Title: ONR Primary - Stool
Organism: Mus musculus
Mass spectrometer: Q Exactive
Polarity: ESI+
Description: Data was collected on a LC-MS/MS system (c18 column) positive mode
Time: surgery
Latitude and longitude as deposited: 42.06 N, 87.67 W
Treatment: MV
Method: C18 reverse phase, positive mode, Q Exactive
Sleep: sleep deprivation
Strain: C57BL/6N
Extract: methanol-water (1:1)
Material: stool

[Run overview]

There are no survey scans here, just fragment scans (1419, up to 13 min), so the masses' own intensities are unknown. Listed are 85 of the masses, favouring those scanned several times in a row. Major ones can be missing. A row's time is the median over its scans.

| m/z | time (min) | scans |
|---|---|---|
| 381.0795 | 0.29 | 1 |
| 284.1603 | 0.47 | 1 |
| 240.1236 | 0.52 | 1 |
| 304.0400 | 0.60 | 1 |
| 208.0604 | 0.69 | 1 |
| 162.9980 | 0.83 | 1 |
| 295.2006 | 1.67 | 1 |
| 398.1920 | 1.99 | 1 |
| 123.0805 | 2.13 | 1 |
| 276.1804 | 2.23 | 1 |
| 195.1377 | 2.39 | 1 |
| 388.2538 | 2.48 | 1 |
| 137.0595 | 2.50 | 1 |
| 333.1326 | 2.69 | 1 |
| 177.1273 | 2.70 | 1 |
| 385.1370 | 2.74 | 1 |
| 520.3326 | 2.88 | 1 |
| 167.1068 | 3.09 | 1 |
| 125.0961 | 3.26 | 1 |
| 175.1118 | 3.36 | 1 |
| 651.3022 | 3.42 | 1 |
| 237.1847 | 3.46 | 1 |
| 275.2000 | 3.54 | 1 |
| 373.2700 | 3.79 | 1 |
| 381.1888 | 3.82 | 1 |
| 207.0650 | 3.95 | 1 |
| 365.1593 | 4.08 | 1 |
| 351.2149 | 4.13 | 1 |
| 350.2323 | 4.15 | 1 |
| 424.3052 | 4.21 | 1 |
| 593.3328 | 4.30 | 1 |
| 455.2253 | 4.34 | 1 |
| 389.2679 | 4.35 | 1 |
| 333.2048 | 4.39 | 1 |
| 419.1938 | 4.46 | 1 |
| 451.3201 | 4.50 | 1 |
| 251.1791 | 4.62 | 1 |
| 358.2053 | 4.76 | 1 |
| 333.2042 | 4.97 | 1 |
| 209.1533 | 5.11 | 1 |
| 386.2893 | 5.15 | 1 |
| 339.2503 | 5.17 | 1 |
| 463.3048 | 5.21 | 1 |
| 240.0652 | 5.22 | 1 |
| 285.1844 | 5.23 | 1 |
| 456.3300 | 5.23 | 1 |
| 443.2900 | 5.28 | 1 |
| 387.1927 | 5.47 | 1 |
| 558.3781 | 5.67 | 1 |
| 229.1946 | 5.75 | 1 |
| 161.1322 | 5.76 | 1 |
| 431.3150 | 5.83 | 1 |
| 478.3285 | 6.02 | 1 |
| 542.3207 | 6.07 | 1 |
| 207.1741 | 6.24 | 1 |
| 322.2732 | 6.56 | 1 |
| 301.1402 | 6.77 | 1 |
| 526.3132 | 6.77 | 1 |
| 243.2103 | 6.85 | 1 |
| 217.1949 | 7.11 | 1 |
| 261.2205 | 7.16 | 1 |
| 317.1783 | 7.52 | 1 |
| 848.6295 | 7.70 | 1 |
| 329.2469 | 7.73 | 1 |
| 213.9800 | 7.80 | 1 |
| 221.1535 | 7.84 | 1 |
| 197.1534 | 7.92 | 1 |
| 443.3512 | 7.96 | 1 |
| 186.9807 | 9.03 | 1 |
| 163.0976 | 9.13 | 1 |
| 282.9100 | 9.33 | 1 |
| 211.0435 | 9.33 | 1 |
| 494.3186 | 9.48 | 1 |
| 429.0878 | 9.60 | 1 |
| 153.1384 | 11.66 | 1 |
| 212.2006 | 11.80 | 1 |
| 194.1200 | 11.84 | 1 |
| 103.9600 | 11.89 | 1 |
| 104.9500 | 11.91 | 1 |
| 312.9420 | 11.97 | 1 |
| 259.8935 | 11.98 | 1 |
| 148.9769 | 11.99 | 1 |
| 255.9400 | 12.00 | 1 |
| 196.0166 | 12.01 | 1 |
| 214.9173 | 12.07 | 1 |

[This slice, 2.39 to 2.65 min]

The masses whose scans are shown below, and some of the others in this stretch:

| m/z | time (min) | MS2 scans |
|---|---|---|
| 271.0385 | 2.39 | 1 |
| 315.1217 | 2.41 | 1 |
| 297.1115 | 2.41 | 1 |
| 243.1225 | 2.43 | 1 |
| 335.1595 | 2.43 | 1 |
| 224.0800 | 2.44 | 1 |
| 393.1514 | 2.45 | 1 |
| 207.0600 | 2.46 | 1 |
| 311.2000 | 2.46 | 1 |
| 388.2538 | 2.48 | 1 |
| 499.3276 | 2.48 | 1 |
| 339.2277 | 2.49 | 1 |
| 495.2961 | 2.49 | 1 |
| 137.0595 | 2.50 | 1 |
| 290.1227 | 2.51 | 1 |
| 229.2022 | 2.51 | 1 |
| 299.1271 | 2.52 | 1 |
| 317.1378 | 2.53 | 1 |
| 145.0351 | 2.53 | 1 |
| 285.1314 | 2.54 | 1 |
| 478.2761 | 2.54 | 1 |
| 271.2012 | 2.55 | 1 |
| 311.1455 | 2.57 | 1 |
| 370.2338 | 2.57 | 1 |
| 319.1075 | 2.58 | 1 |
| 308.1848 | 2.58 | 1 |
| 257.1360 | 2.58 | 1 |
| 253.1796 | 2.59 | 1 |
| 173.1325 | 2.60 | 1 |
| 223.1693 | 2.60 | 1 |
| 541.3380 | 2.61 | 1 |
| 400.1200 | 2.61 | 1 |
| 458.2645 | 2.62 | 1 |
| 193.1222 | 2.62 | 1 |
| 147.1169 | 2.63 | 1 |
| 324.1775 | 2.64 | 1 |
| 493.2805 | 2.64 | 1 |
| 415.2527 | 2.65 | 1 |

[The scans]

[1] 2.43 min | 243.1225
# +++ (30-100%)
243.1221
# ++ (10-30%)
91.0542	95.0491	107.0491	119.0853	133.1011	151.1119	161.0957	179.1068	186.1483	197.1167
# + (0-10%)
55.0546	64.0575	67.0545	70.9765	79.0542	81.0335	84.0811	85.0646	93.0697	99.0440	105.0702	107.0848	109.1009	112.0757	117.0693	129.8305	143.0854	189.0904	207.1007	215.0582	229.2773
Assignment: Losses from the precursor: 2 H2O to 207.1007, CH2O2 to 197.1167, 3 H2O to 189.0904, CH2O2 + H2O to 179.1068. Small ions: 151.1119 C10H15O+, 133.1011 C10H13+, 119.0853 C9H11+, 112.0757 C6H10NO+, 109.1009 C8H13+, 107.0848 C8H11+, 107.0491 C7H7O+, 105.0702 C8H9+, 99.0440 C5H7O2+, 95.0491 C6H7O+, 93.0697 C7H9+, 91.0542 C7H7+, 85.0646 C5H9O+, 84.0811 C5H10N+, 81.0335 C5H5O+, 79.0542 C6H7+, 67.0545 C5H7+, 55.0546 C4H7+. Possible markers: 91.0542 (benzyl or tropylium), 84.0811 (lysine or pipecolate immonium). No formula scored well. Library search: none.

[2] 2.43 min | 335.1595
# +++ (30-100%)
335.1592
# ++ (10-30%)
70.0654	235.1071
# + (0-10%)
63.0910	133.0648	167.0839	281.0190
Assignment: C17H23N2O5+; most likely C17H22N2O5 as [M+H]+. No structure assigned.
Peaks:
- 70.0654 C4H8N+
- 133.0648 C9H9O+
- 235.1071 C12H15N2O3+
- 335.1592 C17H23N2O5+ precursor
Chance of each structure for C17H22N2O5 [M+H]+:
- CC(C)(C)OC(=O)N1CCCC1C(=O)Nc1ccc2c(c1)OCO2: 0.06
- CC(C)(C)OC(=O)N1CCCC1C(=O)Nc1ccc(C(=O)O)cc1: 0.04
- something else: 0.90

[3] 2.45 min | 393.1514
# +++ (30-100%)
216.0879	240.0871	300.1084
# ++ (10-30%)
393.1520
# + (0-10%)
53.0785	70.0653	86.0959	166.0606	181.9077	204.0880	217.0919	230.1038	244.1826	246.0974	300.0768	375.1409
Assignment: Tentatively COC(=O)NC(C(=O)OC)C(O)Cc1c(C)nc2n(C)c3nc[nH]c3c(=O)n12 (C16H20N6O6, [M+H]+). Class: Carboxylic acids and derivatives.
Peaks:
- 204.0880 C9H10N5O+
- 216.0879 C10H10N5O+
- 230.1038 C11H12N5O+
- 300.1084 C14H14N5O3+
- 393.1520 C16H21N6O6+ precursor
Chance of each structure for C16H20N6O6 [M+H]+:
- COC(=O)NC(C(=O)OC)C(O)Cc1c(C)nc2n(C)c3nc[nH]c3c(=O)n12: 0.66
- COC(=O)NC(CC(O)c1c(C)nc2n(C)c3nc[nH]c3c(=O)n12)C(=O)OC (in silico): 0.03
- something else: 0.31

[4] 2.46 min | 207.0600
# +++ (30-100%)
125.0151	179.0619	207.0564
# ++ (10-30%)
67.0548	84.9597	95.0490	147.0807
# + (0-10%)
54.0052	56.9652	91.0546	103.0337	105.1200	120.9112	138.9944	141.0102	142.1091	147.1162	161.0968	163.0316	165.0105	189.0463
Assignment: Small ions: 95.0490 C6H7O+, 67.0548 C5H7+. No formula scored well. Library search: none.

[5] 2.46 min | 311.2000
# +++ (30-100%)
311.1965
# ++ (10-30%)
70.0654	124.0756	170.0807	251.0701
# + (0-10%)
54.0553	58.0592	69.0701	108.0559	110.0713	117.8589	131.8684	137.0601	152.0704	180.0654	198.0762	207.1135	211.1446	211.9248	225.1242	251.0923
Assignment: Small ions: 137.0601 C8H9O2+, 110.0713 C5H8N3+, 70.0654 C4H8N+, 69.0701 C5H9+. Possible markers: 110.0713 (histidine immonium), 70.0654 (proline immonium). No formula scored well. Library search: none.

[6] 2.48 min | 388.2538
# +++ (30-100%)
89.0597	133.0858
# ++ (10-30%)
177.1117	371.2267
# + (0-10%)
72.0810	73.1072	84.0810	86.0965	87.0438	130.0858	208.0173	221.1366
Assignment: Likely Octaethylene glycol, OCCOCCOCCOCCOCCOCCOCCOCCO (C16H34O9, [M+NH4]+). Class: Organooxygen compounds.
Peaks:
- 89.0597 C4H9O2+ from *CCOCCO
- 133.0858 C6H13O3+ from *CCOCCOCCO
- 177.1117 C8H17O4+ from *CCOCCOCCOCCO
- 371.2267 C16H35O9+
Chance of each structure for C16H34O9 [M+NH4]+:
- Octaethylene glycol, OCCOCCOCCOCCOCCOCCOCCOCCO: 0.90
- something else: 0.10

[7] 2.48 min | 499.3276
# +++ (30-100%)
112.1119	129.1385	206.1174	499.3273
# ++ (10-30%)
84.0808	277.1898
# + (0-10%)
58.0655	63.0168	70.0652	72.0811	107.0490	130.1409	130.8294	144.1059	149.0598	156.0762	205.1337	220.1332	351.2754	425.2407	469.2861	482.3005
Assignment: [M+H]+ of C28H42N4O4; a weak lead is O=C(CCc1ccccc1O)NCCCNCCCCNCCCNC(=O)CCc1ccccc1O or something close to it. Class: Phenols.
Peaks:
- 58.0655 C3H8N+
- 84.0808 C5H10N+
- 107.0490 C7H7O+
- 112.1119 C7H14N+
- 129.1385 C7H17N2+
- 205.1337 C12H17N2O+
- 206.1174 C12H16NO2+
- 277.1898 C16H25N2O2+
- 482.3005 C28H40N3O4+
- 499.3273 C28H43N4O4+ precursor
Chance of each structure for C28H42N4O4 [M+H]+:
- O=C(CCc1ccccc1O)NCCCNCCCCNCCCNC(=O)CCc1ccccc1O: 0.17
- NCCCNCCCCN(CCCNC(=O)CCc1ccc(O)cc1)C(=O)CCc1ccc(O)cc1 (in silico): 0.07
- O=C(CCc1ccc(O)cc1)NCCCNCCCCNCCCNC(=O)CCc1ccc(O)cc1: 0.04
- something else: 0.72

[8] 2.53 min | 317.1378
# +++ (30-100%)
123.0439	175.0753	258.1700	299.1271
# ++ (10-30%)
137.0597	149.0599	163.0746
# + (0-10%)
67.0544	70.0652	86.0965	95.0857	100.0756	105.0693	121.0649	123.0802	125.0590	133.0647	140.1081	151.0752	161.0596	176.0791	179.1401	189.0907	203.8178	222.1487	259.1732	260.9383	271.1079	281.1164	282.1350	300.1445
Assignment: Tentative composition C18H21O5+.
Peaks:
- 123.0439 C7H7O2+
- 123.0802 C8H11O+
- 133.0647 C9H9O+
- 137.0597 C8H9O2+
- 149.0599 C9H9O2+
- 151.0752 C9H11O2+
- 163.0746 C10H11O2+
- 175.0753 C11H11O2+
- 189.0907 C12H13O2+
- 299.1271 C18H19O4+

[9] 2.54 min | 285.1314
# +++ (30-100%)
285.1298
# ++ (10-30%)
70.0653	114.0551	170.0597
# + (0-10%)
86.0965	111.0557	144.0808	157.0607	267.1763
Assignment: Small ions: 144.0808 C10H10N+, 114.0551 C5H8NO2+, 111.0557 C5H7N2O+, 86.0965 C5H12N+, 70.0653 C4H8N+. Possible markers: 86.0965 (leucine or isoleucine immonium), 70.0653 (proline immonium). No formula scored well. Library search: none.

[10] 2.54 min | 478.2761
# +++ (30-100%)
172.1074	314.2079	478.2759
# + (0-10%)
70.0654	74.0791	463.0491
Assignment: Small ions: 172.1074 C7H14N3O2+, 70.0654 C4H8N+. No formula scored well. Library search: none.

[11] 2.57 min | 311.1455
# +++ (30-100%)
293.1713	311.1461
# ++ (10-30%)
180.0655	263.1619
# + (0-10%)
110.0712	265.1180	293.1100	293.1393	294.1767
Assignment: Tentative composition C14H24NaO6+. This scan alone may not settle the call.

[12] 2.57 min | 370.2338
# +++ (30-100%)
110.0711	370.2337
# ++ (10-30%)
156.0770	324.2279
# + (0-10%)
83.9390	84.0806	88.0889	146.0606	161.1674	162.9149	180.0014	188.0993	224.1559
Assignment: Tentative composition C18H32N3O5+.
Peaks:
- 84.0806 C5H10N+
- 110.0711 C5H8N3+
- 146.0606 C9H8NO+
- 156.0770 C6H10N3O2+
- 324.2279 C17H30N3O3+
- 370.2337 C18H32N3O5+ precursor

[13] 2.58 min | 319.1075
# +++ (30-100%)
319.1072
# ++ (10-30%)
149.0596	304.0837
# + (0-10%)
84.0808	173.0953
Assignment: Tentative composition C19H15N2O3+.
Peaks:
- 149.0596 C9H9O2+
- 304.0837 C18H12N2O3+•
- 319.1072 C19H15N2O3+ precursor

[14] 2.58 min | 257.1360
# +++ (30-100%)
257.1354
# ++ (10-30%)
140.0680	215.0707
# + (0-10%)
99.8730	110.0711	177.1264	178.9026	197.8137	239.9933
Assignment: Tentative composition C16H18NO2+. What was isolated is the M+1 isotope of that ion.

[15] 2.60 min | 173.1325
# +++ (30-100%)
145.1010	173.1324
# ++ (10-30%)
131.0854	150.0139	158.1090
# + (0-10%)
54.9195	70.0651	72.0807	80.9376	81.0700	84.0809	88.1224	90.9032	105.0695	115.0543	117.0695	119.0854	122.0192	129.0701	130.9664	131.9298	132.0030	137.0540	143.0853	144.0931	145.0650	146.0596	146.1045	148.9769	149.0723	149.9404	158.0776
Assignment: Composition C13H17+; not identified further. This scan alone may not settle the call.
Peaks:
- 105.0695 C8H9+
- 117.0695 C9H9+
- 131.0854 C10H11+
- 143.0853 C11H11+
- 144.0931 C11H12+•
- 145.1010 C11H13+
- 158.1090 C12H14+•
- 173.1324 C13H17+ precursor

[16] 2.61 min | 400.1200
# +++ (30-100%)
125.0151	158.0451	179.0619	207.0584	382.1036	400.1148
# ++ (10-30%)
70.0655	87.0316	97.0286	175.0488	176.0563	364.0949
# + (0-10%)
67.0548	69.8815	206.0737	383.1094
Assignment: Tentative composition C15H23NNaO10+. Another ion of the same compound would help confirm this.

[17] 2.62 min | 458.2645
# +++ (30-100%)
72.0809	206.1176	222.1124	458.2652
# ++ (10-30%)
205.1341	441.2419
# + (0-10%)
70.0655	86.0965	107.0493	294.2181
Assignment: Composition C25H36N3O5+; not identified further. This scan alone may not settle the call.
Peaks:
- 70.0655 C4H8N+
- 72.0809 C4H10N+
- 86.0965 C5H12N+
- 107.0493 C7H7O+
- 205.1341 C12H17N2O+
- 206.1176 C12H16NO2+
- 222.1124 C12H16NO3+
- 294.2181 C16H28N3O2+
- 458.2652 C25H36N3O5+ precursor

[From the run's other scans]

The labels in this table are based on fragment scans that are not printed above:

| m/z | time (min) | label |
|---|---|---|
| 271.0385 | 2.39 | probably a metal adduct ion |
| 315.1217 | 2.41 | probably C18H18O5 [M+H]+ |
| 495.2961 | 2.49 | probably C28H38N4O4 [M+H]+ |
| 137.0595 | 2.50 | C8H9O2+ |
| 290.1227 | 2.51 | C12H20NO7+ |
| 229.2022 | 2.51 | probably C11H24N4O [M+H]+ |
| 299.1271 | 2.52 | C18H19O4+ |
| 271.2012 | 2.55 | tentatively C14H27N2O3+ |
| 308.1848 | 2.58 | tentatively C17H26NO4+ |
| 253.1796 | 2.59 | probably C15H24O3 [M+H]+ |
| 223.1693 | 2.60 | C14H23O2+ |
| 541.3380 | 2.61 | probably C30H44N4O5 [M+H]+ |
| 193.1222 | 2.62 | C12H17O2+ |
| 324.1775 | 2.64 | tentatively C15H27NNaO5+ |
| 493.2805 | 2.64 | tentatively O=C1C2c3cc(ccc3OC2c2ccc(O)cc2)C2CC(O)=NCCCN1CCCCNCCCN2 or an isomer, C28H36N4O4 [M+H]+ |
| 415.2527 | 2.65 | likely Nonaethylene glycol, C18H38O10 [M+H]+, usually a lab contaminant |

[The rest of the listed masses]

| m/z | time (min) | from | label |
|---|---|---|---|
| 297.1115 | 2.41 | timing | probably [M+H-H2O]+ of the molecule that gives 315.1217 (C18H18O5) |
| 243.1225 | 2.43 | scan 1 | unlabelled |
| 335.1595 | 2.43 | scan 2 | probably C17H22N2O5 [M+H]+ |
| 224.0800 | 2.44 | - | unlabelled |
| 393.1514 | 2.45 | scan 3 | tentatively COC(=O)NC(C(=O)OC)C(O)Cc1c(C)nc2n(C)c3nc[nH]c3c(=O)n12, C16H20N6O6 [M+H]+ |
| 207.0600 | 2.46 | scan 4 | unlabelled |
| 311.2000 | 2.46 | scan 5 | unlabelled |
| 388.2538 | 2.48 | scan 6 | likely Octaethylene glycol, C16H34O9 [M+NH4]+, usually a lab contaminant |
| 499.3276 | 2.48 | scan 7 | tentatively O=C(CCc1ccccc1O)NCCCNCCCCNCCCNC(=O)CCc1ccccc1O or an isomer, C28H42N4O4 [M+H]+ |
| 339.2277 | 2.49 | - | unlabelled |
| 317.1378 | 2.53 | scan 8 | tentatively C18H21O5+ |
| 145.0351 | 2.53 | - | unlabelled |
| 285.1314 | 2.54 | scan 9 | unlabelled |
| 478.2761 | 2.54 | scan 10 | unlabelled |
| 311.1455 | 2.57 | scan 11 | tentatively C14H24NaO6+ |
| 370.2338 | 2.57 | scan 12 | tentatively C18H32N3O5+ |
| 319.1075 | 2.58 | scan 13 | tentatively C19H15N2O3+ |
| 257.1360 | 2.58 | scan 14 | perhaps an isotope peak of C16H18NO2+ |
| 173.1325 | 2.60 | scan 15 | probably C13H17+ |
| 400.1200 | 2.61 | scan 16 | tentatively C15H23NNaO10+ |
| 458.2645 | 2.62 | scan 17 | probably C25H36N3O5+ |
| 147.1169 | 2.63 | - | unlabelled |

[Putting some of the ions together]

- At 2.41 min, 2 masses probably come from one molecule, C18H18O5: 315.1217 [M+H]+ and 297.1115 [M+H-H2O]+.